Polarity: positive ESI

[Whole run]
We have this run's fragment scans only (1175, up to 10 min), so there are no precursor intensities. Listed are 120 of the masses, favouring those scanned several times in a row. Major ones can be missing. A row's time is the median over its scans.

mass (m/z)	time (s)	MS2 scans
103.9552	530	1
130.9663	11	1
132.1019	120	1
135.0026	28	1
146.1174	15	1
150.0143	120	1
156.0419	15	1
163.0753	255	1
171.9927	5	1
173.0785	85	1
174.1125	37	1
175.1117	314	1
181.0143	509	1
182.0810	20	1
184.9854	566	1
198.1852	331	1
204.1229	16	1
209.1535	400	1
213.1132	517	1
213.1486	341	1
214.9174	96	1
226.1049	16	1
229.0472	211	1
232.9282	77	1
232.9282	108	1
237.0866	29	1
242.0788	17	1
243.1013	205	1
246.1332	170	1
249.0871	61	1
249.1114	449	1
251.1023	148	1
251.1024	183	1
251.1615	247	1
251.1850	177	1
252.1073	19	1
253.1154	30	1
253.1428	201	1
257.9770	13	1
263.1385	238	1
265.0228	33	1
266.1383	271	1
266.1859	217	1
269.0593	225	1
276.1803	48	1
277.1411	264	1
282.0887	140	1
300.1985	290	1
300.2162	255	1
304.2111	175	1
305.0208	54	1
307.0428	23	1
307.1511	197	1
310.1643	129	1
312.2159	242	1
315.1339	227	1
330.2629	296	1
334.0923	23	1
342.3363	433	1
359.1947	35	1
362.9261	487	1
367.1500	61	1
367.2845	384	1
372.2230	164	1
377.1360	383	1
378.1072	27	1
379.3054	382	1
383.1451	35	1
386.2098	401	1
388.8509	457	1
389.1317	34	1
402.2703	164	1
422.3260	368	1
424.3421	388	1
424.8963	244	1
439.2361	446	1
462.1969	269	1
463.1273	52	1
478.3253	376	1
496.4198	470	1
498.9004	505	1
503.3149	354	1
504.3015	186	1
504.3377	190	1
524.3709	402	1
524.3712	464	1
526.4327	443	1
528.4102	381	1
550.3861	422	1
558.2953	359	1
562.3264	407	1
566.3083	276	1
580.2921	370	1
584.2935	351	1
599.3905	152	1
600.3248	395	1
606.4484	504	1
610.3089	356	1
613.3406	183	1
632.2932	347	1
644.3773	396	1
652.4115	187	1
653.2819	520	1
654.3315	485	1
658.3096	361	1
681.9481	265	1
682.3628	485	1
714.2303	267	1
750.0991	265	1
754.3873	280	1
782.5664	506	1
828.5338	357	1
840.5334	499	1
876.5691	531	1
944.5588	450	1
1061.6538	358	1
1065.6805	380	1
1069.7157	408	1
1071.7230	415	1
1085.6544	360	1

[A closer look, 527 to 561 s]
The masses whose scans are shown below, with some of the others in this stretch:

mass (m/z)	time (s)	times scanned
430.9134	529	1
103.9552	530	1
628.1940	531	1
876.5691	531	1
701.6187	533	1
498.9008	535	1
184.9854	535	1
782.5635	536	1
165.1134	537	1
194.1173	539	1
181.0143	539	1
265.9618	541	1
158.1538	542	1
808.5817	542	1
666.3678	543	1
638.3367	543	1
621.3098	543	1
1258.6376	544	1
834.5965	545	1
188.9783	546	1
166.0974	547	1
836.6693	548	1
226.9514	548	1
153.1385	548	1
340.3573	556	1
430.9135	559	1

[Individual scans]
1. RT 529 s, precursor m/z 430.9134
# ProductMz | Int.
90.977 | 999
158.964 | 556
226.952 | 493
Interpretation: Reads as salt cluster ion. Confidence 0.84.

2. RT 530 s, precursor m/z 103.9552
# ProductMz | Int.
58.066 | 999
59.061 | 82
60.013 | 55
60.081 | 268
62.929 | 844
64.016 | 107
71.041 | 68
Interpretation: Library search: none. No confident formula.

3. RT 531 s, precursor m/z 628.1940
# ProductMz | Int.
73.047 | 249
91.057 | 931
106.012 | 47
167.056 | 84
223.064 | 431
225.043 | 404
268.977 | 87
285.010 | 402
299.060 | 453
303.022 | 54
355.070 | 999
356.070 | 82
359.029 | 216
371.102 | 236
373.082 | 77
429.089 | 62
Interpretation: Reads as siloxane background ion. Confidence 0.95.

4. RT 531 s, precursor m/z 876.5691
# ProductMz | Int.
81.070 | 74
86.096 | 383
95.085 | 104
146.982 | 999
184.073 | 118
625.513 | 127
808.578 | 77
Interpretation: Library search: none. No confident formula. Low-mass fragments fit 95.085 C7H11+, 86.096 C5H12N+, 81.070 C6H9+.

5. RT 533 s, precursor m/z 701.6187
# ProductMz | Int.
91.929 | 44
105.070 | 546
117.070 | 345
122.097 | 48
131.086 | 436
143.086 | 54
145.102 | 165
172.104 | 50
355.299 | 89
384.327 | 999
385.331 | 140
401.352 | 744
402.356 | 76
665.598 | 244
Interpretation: Best ion formula, uncertain: C44H81N2O4+. Confidence 0.67. Likely class: Fatty Acyls.
Peaks: 105.070 = C8H9+; 117.070 = C9H9+; 122.097 = C8H12N+; 131.086 = C10H11+; 143.086 = C11H11+; 145.102 = C11H13+; 355.299 = C25H39O+; 384.327 = C26H42NO+; 401.352 = C26H45N2O+; 665.598 = C44H77N2O2+ (2 H2O lost)
Ranked candidates for C44H80N2O4 [M+H]+: CCCCCCC(O)CCCCCCCCCCC(=O)NCc1cccc(CNC(=O)CCCCCCCCCCC(O)CCCCCC)c1 0.53; none of these 0.47

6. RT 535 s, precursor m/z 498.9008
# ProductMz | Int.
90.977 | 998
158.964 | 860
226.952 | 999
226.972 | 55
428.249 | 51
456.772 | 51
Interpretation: Reads as salt cluster ion. Confidence 0.96.

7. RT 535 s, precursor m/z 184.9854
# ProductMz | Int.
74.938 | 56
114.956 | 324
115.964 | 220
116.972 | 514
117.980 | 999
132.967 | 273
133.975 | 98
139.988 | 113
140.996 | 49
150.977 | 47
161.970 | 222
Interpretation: Reads as inorganic or metal-containing ion. Confidence 0.80.

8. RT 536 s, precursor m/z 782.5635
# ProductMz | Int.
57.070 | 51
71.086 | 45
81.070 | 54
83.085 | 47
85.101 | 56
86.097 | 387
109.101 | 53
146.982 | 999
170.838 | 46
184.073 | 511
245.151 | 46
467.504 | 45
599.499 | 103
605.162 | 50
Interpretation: Ion C42H82NNaO8P+, likely [M+Na]+ of C42H82NO8P; structure open. Confidence 0.73. Likely class: Glycerophospholipids.
Peaks: 57.070 = C4H9+; 71.086 = C5H11+; 81.070 = C6H9+; 83.085 = C6H11+; 85.101 = C6H13+; 86.097 = C5H12N+; 109.101 = C8H13+; 146.982 = C2H5NaO4P+; 245.151 = C14H22NaO2+; 599.499 = C37H68NaO4+

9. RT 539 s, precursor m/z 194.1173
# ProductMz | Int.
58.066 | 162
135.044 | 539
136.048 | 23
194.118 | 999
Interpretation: [M]+ of C11H16NO2; best candidate, uncertain: (4-carboxyphenyl)methyl-trimethylazanium, C[N+](C)(C)Cc1ccc(C(=O)O)cc1. Confidence 0.58.
Peaks: 58.066 = C3H8N+; 135.044 = C8H7O2+ (C3H9N lost); 194.118 = C11H16NO2+ precursor
Ranked candidates for C11H16NO2 [M]+: (4-carboxyphenyl)methyl-trimethylazanium, C[N+](C)(C)Cc1ccc(C(=O)O)cc1 0.58; (3-carboxyphenyl)methyl-trimethylazanium, C[N+](C)(C)Cc1cccc(C(=O)O)c1 0.06; none of these 0.36

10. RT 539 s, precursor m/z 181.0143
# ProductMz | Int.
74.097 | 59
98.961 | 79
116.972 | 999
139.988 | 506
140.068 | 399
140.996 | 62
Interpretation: Reads as inorganic or metal-containing ion. Confidence 0.80.

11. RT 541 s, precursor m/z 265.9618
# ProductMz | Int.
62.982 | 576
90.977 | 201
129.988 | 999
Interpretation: Reads as inorganic or metal-containing ion. Confidence 0.80.

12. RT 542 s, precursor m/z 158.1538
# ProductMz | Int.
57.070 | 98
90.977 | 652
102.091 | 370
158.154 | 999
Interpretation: Ion C9H20NO+, likely [M+H]+ of C9H19NO; structure open.

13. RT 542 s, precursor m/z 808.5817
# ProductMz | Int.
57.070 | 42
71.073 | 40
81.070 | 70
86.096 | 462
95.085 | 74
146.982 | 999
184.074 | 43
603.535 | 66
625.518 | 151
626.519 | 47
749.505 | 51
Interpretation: Ion C44H84NNaO8P+, likely [M+Na]+ of C44H84NO8P; structure open. Confidence 0.73. Likely class: Glycerophospholipids.
Peaks: 57.070 = C4H9+; 81.070 = C6H9+; 86.096 = C5H12N+; 95.085 = C7H11+; 146.982 = C2H5NaO4P+

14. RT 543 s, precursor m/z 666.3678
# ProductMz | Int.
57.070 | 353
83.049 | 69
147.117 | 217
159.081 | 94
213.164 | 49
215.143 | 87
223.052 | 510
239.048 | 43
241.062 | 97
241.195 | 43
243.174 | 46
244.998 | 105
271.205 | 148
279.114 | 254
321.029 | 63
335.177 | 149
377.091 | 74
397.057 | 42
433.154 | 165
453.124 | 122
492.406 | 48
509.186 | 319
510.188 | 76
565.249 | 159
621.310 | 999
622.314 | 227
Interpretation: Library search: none. Ranked ion formulas (unconfirmed): C35H58NO7P2+, score 0.23. Losses from the precursor: C2H7N to 621.310. Low-mass fragments fit 147.117 C11H15+, 83.049 C5H7O+, 57.070 C4H9+.

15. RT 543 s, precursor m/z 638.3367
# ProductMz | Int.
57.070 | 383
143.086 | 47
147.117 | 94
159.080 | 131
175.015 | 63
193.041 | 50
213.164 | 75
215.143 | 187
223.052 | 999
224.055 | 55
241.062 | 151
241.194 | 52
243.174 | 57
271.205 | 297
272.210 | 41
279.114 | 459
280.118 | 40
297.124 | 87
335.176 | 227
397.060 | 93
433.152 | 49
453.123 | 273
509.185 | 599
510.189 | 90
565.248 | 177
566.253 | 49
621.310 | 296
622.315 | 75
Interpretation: [M+NH4]+ of C33H50O7P2; best candidate, uncertain: CC(C)(C)c1ccc(OP2OCC3(CO2)COP(=O)(Oc2ccc(C(C)(C)C)cc2C(C)(C)C)OC3)c(C(C)(C)C)c1. Confidence 0.55.
Peaks: 57.070 = C4H9+; 143.086 = C11H11+; 147.117 = C11H15+; 159.080 = C11H11O+; 175.015 = C6H8O4P+; 213.164 = C16H21+; 215.143 = C15H19O+; 223.052 = C11H12O3P+; 241.062 = C11H14O4P+; 241.194 = C18H25+; 243.174 = C17H23O+; 271.205 = C19H27O+; 279.114 = C15H20O3P+; 297.124 = C15H22O4P+; 335.176 = C19H28O3P+; 397.060 = C17H19O7P2+; 453.123 = C21H27O7P2+; 509.185 = C25H35O7P2+; 565.248 = C29H43O7P2+ (C4H11N lost); 621.310 = C33H51O7P2+ (NH3 lost)
Ranked candidates for C33H50O7P2 [M+NH4]+: CC(C)(C)c1ccc(OP2OCC3(CO2)COP(=O)(Oc2ccc(C(C)(C)C)cc2C(C)(C)C)OC3)c(C(C)(C)C)c1 0.55; none of these 0.45

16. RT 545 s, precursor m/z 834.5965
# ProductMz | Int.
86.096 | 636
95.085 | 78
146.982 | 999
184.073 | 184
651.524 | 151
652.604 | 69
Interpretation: Ion C46H86NNaO8P+, likely [M+Na]+ of C46H86NO8P; structure open. Confidence 0.81. Likely class: Glycerophospholipids.
Peaks: 86.096 = C5H12N+; 95.085 = C7H11+; 146.982 = C2H5NaO4P+; 652.604 = C44H78NO2+

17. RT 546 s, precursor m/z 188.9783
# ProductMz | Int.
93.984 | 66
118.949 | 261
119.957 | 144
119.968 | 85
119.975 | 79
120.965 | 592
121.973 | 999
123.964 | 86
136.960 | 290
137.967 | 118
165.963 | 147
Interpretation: Reads as inorganic or metal-containing ion. Confidence 0.80.

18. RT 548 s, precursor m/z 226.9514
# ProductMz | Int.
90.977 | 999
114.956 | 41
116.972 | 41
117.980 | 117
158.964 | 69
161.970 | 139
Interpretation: Reads as salt cluster ion. Confidence 0.80.

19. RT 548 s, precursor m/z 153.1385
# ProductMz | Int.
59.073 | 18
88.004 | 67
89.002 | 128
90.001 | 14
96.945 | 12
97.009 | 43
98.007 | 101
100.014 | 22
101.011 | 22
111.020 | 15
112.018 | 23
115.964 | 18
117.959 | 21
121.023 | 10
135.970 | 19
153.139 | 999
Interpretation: Best ion formula, uncertain: C9H17N2+. This ion alone may not settle the call.

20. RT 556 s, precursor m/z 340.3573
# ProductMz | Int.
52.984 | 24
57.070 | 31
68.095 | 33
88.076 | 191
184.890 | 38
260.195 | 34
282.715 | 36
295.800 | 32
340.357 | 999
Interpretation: Best ion formula, uncertain: C22H46NO+. Confidence 0.72.
Peaks: 57.070 = C4H9+; 88.076 = C4H10NO+; 340.357 = C22H46NO+ precursor

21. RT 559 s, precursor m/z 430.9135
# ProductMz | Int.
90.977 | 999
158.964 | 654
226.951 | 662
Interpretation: Reads as salt cluster ion. Confidence 0.84.

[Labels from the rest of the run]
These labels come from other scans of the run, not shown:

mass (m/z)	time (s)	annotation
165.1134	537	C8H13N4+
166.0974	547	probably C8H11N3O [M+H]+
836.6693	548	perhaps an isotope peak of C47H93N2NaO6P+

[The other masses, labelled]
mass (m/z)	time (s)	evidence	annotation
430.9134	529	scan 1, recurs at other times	probably a salt cluster ion (perhaps background, or a peak's tail)
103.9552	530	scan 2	not assigned
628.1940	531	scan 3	probably a siloxane background ion
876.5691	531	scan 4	not assigned
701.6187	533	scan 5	tentatively C44H81N2O4+
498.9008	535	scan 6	probably a salt cluster ion
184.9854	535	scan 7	probably an inorganic or metal-containing ion
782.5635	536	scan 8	probably C42H82NO8P [M+Na]+
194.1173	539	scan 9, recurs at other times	tentatively (4-carboxyphenyl)methyl-trimethylazanium, C11H16NO2 [M]+, usually a lab contaminant (perhaps background, or a peak's tail)
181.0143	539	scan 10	probably an inorganic or metal-containing ion
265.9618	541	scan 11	probably an inorganic or metal-containing ion
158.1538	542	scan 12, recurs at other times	probably C9H19NO [M+H]+ (perhaps background, or a peak's tail)
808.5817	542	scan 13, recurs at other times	probably C44H84NO8P [M+Na]+ (perhaps background, or a peak's tail)
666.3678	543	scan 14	not assigned
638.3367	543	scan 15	tentatively CC(C)(C)c1ccc(OP2OCC3(CO2)COP(=O)(Oc2ccc(C(C)(C)C)cc2C(C)(C)C)OC3)c(C(C)(C)C)c1, C33H50O7P2 [M+NH4]+, usually a lab contaminant
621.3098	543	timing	probably [M+H]+ of the molecule that gives 638.3367 (C33H50O7P2), usually a lab contaminant
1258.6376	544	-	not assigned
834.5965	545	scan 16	probably C46H86NO8P [M+Na]+
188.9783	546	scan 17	probably an inorganic or metal-containing ion
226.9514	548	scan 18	probably a salt cluster ion
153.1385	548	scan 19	tentatively C9H17N2+
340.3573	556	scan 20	tentatively C22H46NO+
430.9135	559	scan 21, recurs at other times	probably a salt cluster ion (perhaps background, or a peak's tail)

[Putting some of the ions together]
- At 543 s, 2 masses probably come from one molecule, tentatively CC(C)(C)c1ccc(OP2OCC3(CO2)COP(=O)(Oc2ccc(C(C)(C)C)cc2C(C)(C)C)OC3)c(C(C)(C)C)c1 (C33H50O7P2), usually a lab contaminant: 638.3367 [M+NH4]+ and 621.3098 [M+H]+.